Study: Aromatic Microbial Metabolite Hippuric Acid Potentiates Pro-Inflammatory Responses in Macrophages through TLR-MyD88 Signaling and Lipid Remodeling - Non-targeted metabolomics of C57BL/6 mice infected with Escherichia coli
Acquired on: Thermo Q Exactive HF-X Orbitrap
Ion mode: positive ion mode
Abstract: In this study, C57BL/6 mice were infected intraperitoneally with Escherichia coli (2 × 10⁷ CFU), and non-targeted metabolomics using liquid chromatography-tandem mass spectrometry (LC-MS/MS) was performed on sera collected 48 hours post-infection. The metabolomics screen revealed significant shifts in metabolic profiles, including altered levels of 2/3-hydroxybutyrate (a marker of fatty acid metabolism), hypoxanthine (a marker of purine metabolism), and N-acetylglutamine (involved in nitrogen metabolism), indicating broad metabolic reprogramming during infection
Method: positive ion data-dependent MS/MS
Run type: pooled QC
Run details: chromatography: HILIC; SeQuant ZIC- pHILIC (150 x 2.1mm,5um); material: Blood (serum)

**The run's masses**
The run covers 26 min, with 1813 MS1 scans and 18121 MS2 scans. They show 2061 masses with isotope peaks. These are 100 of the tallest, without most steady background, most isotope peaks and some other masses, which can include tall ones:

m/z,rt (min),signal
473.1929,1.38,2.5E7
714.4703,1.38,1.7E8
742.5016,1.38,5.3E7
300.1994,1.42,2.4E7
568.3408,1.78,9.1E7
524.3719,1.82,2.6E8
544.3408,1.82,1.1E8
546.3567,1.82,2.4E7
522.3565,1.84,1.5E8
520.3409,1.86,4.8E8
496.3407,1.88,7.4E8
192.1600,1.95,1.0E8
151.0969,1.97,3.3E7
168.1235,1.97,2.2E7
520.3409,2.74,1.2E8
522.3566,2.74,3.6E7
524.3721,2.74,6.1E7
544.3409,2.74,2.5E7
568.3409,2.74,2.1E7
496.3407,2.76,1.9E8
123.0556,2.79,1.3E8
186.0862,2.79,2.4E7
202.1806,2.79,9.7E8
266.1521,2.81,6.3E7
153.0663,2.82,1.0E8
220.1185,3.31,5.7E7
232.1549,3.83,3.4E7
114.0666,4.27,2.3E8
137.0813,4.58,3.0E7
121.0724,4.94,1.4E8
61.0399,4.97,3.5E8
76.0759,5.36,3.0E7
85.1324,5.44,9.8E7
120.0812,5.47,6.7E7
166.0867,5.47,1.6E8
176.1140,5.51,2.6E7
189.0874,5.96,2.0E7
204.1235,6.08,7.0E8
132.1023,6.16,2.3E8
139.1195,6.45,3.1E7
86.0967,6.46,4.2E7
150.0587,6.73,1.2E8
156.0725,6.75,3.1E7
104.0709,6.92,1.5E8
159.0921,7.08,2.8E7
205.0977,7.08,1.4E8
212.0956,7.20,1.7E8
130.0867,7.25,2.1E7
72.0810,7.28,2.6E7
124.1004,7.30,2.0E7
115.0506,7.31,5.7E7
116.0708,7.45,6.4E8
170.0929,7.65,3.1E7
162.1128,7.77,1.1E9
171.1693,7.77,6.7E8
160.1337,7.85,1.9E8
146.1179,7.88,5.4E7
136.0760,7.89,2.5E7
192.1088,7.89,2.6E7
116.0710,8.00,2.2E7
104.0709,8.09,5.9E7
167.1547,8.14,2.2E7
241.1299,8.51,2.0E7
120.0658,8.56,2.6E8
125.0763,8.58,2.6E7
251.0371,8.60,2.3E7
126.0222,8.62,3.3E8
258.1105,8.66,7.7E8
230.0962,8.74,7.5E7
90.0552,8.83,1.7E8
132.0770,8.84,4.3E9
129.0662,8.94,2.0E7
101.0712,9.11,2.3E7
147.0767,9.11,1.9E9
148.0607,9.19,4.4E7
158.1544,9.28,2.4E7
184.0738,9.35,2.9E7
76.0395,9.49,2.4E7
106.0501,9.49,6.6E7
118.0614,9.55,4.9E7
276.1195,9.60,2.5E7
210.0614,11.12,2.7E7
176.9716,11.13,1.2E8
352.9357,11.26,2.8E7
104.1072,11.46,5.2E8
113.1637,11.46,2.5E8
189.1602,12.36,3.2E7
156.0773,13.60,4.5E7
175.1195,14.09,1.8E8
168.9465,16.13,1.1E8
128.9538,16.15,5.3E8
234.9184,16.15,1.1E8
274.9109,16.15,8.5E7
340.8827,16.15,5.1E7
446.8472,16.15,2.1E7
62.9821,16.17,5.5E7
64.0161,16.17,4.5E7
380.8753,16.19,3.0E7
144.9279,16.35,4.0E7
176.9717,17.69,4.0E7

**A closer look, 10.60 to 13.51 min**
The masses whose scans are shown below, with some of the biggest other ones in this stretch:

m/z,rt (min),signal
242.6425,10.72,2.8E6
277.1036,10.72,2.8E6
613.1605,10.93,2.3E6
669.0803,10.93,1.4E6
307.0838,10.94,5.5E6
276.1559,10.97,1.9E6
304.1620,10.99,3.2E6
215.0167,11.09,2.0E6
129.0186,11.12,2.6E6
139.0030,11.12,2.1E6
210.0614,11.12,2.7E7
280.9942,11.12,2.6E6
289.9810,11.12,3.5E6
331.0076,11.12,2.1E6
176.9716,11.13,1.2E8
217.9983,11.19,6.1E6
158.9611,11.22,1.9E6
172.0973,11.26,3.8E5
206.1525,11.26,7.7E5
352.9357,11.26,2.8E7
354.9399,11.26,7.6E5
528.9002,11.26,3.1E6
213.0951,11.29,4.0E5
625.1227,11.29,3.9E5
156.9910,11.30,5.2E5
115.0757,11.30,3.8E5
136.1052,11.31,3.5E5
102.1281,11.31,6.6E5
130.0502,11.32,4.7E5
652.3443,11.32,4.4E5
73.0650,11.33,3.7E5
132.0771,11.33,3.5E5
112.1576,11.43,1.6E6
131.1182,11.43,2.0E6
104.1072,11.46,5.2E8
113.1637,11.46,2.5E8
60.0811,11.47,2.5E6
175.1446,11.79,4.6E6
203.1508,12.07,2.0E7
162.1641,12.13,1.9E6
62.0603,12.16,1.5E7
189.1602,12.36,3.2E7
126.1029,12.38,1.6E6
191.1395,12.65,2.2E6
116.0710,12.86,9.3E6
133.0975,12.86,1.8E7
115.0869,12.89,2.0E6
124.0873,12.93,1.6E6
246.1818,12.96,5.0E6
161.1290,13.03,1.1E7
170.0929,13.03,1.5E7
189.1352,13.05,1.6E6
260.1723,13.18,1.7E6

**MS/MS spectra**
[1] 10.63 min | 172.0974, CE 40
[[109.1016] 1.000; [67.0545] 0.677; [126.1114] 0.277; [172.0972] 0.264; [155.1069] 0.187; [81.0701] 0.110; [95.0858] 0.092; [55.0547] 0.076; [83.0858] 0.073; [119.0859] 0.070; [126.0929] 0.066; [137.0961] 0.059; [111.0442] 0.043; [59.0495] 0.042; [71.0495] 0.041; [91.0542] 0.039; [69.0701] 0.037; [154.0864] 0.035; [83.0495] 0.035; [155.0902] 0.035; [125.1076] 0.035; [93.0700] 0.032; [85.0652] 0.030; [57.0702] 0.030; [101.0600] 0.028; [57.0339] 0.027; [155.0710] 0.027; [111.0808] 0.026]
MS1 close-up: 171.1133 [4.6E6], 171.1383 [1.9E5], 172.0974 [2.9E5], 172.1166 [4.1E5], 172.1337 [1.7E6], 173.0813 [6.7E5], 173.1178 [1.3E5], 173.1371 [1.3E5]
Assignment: Ion formula C8H14NO3+; adduct and structure open. The spectrum may be mixed.

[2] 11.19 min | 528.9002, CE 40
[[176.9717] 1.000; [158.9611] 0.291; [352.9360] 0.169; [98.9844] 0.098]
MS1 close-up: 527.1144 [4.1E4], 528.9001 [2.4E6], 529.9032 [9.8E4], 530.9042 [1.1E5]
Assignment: Likely inorganic or metal-containing ion. Confidence 0.80.

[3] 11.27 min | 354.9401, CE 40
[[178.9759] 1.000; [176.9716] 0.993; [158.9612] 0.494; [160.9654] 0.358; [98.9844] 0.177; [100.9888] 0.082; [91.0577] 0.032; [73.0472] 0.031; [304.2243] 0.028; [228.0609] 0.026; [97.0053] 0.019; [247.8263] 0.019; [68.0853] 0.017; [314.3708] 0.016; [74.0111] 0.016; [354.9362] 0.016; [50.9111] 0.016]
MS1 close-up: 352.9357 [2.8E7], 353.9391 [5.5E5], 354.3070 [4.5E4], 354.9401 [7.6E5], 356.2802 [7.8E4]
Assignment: Likely inorganic or metal-containing ion. Confidence 0.80.

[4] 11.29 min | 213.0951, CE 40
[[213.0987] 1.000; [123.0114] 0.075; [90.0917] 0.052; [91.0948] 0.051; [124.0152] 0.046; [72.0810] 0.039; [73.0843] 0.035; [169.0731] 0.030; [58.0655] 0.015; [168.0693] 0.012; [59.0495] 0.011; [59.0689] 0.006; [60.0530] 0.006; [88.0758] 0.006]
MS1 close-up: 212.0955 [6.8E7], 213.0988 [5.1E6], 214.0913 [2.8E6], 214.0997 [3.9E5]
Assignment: Fragments with one fitting formula: 90.0917 C4H12NO+, 88.0758 C4H10NO+, 59.0495 C3H7O+, 58.0655 C3H8N+. No formula scored well. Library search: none. The spectrum may be mixed.

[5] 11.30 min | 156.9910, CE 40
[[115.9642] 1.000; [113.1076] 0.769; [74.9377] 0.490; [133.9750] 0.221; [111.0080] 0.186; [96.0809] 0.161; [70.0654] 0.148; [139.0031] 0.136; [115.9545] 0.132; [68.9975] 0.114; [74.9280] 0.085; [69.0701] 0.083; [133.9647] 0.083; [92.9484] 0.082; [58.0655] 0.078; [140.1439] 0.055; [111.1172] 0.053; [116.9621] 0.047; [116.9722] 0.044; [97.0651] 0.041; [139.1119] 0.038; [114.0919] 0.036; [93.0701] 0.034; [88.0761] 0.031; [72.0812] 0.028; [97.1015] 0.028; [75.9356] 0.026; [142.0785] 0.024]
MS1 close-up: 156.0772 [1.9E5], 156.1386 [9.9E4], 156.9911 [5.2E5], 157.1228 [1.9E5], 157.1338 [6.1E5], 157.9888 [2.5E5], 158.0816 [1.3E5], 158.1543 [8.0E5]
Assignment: No formula scored well. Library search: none. The spectrum may be mixed.

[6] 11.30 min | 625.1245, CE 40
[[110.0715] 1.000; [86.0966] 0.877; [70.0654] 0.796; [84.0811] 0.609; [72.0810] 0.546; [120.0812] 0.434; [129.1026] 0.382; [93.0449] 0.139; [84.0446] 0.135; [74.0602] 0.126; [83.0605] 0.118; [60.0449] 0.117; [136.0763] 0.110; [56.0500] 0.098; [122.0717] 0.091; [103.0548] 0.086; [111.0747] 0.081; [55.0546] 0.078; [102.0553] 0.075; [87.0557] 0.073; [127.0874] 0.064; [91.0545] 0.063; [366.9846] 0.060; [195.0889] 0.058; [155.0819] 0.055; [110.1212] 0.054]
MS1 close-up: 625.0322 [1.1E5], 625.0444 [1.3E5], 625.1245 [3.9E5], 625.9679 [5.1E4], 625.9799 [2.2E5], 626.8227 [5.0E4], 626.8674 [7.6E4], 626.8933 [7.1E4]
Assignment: Fragments with one fitting formula: 155.0819 C7H11N2O2+, 136.0763 C8H10NO+, 129.1026 C6H13N2O+, 127.0874 C6H11N2O+, 122.0717 C6H8N3+, 120.0812 C8H10N+, 110.0715 C5H8N3+, 103.0548 C8H7+, 102.0553 C4H8NO2+, 93.0449 C5H5N2+, 91.0545 C7H7+, 87.0557 C3H7N2O+, 86.0966 C5H12N+, 84.0811 C5H10N+, 84.0446 C4H6NO+, 83.0605 C4H7N2+, 74.0602 C3H8NO+, 72.0810 C4H10N+, 70.0654 C4H8N+, 60.0449 C2H6NO+, 56.0500 C3H6N+, 55.0546 C4H7+. Possible markers: 120.0812 (phenylalanine immonium), 110.0715 (histidine immonium), 86.0966 (leucine or isoleucine immonium). No formula scored well. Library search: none.

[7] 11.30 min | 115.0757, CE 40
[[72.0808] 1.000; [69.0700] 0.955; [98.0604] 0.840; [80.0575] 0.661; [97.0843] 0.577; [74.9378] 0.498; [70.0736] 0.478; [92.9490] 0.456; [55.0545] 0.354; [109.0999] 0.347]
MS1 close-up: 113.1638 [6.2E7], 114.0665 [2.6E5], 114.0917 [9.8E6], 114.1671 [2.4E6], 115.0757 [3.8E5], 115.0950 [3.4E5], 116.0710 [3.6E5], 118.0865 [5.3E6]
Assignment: C6H11O2+; most likely C6H10O2 as [M+H]+. No structure assigned. The spectrum may be mixed.

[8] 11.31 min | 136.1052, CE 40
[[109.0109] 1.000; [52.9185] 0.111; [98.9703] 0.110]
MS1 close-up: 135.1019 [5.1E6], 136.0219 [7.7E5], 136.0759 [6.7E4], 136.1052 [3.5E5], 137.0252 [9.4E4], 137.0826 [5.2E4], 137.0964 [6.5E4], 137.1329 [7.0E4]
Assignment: Ion formula C6H15O3+; adduct and structure open. The selected precursor is its M+1 isotope peak. The spectrum may be mixed.

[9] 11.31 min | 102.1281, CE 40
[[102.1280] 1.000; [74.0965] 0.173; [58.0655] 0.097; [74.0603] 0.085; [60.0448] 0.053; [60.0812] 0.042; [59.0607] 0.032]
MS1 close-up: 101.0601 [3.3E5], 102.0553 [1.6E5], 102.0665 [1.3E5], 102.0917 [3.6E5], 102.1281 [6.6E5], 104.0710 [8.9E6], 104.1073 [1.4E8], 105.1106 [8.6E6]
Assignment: [M+H]+ of C6H15N, probably Triethylamine, CCN(CC)CC. Confidence 0.76. Likely class: Organonitrogen compounds. A better scan would help confirm this.
Possible structures for C6H15N [M+H]+ (probability):
Triethylamine, CCN(CC)CC, p=0.76
other, p=0.24
Peaks:
58.0655: C3H8N+
60.0812: C3H10N+
74.0965: C4H12N+
102.1280: precursor

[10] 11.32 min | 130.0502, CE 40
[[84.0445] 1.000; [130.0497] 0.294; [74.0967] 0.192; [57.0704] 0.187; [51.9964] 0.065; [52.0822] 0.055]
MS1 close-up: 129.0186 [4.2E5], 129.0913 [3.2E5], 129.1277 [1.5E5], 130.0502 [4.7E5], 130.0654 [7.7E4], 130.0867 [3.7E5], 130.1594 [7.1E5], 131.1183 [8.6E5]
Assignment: Ion formula C5H8NO3+; adduct and structure open. Confidence 1.00. The spectrum may be mixed.
Peaks:
84.0445: C4H6NO+
130.0497: precursor

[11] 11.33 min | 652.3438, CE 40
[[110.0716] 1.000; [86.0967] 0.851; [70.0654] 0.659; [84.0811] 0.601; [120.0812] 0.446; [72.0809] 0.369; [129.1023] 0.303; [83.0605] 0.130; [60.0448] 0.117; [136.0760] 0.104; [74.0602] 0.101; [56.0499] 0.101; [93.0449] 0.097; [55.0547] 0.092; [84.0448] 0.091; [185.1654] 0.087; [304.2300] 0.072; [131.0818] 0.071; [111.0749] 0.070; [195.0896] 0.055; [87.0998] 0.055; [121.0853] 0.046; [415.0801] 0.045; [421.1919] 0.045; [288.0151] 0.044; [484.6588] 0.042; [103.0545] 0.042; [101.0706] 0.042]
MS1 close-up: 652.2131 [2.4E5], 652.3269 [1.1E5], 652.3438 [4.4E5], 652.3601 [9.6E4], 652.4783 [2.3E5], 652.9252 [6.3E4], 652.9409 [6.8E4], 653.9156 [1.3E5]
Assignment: Fragments with one fitting formula: 136.0760 C8H10NO+, 131.0818 C5H11N2O2+, 129.1023 C6H13N2O+, 120.0812 C8H10N+, 110.0716 C5H8N3+, 93.0449 C5H5N2+, 86.0967 C5H12N+, 84.0811 C5H10N+, 84.0448 C4H6NO+, 83.0605 C4H7N2+, 74.0602 C3H8NO+, 72.0809 C4H10N+, 70.0654 C4H8N+, 60.0448 C2H6NO+, 56.0499 C3H6N+, 55.0547 C4H7+. Possible markers: 120.0812 (phenylalanine immonium), 110.0716 (histidine immonium), 86.0967 (leucine or isoleucine immonium). No formula scored well. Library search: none. The spectrum may be mixed.

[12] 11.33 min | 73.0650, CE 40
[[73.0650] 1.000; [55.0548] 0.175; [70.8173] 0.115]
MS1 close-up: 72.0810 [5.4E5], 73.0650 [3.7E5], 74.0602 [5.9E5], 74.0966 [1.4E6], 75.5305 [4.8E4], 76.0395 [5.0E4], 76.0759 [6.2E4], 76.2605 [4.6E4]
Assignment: Ion formula C4H9O+; adduct and structure open. Another ion of the same compound would help confirm this. Confidence 0.98.
Peaks:
55.0548: C4H7+
73.0650: precursor

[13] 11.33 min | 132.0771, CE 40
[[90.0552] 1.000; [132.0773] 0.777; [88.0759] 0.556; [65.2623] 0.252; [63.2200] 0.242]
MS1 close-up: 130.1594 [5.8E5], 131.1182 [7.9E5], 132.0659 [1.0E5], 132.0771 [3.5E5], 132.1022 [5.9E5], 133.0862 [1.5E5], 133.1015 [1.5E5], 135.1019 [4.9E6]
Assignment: Ion formula C4H10N3O2+; adduct and structure open. A better scan would help confirm this. The spectrum may be mixed.

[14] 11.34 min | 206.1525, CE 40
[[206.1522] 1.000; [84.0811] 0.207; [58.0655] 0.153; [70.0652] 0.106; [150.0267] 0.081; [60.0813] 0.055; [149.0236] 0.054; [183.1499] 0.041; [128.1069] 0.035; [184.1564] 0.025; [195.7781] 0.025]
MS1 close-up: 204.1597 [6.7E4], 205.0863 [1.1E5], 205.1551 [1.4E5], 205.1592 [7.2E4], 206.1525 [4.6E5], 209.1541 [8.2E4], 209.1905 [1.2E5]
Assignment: Fragments with one fitting formula: 84.0811 C5H10N+, 70.0652 C4H8N+, 60.0813 C3H10N+, 58.0655 C3H8N+. Possible markers: 84.0811 (lysine or pipecolate immonium), 70.0652 (proline immonium). No formula scored well. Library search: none.

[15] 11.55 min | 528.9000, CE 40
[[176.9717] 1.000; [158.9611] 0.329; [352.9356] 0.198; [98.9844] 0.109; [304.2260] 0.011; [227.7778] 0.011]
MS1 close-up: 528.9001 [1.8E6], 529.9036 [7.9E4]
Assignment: Likely inorganic or metal-containing ion. Confidence 0.80.

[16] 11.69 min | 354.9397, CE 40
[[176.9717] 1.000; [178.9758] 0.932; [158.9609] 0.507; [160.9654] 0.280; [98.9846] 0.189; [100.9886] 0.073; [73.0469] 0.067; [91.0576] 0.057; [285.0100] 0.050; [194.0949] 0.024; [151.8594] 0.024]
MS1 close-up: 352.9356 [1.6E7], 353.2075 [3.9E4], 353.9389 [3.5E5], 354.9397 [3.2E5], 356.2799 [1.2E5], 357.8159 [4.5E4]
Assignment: Likely inorganic or metal-containing ion. Confidence 0.80.

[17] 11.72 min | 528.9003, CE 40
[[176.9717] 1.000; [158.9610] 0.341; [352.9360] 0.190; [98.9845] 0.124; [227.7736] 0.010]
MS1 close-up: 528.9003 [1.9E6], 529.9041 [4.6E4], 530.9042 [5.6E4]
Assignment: Likely inorganic or metal-containing ion. Confidence 0.80.

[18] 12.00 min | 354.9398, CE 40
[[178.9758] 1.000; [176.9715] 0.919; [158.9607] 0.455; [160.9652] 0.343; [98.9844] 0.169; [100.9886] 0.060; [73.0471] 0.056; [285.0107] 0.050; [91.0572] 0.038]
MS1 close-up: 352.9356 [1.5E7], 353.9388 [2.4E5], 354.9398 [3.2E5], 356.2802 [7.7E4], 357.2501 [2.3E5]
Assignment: Likely inorganic or metal-containing ion. Confidence 0.80.

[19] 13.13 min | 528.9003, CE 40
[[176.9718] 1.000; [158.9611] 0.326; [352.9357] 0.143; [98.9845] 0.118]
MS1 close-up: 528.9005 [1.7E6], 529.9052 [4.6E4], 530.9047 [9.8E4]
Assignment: Likely inorganic or metal-containing ion. Confidence 0.80.

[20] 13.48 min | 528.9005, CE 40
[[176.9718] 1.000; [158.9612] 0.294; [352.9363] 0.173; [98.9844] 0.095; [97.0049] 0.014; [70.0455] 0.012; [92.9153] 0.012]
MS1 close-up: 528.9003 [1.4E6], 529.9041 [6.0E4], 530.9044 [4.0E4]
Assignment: Likely inorganic or metal-containing ion. Confidence 0.80.

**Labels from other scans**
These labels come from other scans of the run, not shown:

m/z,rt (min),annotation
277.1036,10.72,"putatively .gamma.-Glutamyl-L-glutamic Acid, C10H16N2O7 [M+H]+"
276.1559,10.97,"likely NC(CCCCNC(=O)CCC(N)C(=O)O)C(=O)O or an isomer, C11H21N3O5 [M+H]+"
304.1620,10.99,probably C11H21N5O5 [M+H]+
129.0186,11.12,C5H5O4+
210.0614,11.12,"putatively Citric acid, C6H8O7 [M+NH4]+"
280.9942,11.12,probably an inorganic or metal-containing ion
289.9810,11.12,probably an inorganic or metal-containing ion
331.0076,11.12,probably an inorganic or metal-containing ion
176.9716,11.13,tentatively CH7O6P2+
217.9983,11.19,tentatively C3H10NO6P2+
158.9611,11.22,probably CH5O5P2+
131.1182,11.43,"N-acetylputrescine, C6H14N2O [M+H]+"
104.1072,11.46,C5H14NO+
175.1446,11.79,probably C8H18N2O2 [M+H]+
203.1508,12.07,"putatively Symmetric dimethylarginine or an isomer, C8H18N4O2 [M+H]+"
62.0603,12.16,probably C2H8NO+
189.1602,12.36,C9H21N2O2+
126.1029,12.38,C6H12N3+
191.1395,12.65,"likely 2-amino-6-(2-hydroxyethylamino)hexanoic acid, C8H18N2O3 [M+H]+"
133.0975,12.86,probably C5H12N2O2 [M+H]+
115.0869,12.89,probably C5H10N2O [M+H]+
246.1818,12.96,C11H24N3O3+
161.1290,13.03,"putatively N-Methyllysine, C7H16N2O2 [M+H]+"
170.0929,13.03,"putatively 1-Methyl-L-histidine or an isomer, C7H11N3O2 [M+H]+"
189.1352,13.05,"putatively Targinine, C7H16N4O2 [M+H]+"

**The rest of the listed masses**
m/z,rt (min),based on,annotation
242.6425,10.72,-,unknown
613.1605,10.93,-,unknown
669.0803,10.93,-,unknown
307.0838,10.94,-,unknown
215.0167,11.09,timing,probably [M+Na]+ of the molecule that gives 210.0614 (putatively Citric acid)
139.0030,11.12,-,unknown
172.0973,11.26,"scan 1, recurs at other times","probably C8H14NO3+ (the spectrum may be mixed) (perhaps background, or a peak's tail)"
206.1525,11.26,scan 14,unknown
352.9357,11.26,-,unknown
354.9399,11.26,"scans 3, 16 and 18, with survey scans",probably an isotope peak of 352.9357
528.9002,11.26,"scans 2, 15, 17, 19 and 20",probably an inorganic or metal-containing ion
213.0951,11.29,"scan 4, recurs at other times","unknown (perhaps background, or a peak's tail)"
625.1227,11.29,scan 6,unknown
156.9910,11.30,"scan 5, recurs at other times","unknown (perhaps background, or a peak's tail)"
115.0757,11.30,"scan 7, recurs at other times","probably C6H10O2 [M+H]+ (the spectrum may be mixed) (perhaps background, or a peak's tail)"
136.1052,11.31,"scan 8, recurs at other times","perhaps an isotope peak of C6H15O3+ (perhaps background, or a peak's tail)"
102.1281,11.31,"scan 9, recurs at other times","likely Triethylamine, C6H15N [M+H]+, usually a lab contaminant (perhaps background, or a peak's tail)"
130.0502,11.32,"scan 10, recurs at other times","C5H8NO3+ (the spectrum may be mixed) (perhaps background, or a peak's tail)"
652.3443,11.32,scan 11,unknown
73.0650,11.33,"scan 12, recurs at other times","probably C4H9O+ (perhaps background, or a peak's tail)"
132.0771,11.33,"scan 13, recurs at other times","probably C4H10N3O2+ (the spectrum may be mixed) (perhaps background, or a peak's tail)"
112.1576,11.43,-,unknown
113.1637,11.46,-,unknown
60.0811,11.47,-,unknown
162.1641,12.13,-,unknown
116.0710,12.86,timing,probably [M+H-NH3]+ of the molecule that gives 133.0975 (C5H12N2O2)
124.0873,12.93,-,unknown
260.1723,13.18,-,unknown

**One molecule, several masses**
- At 11.12 min, 2 masses probably come from one molecule, putatively Citric acid (C6H8O7): 210.0614 [M+NH4]+ and 215.0167 [M+Na]+.
- At 12.86 min, 2 masses probably come from one molecule, C5H12N2O2: 133.0975 [M+H]+ and 116.0710 [M+H-NH3]+.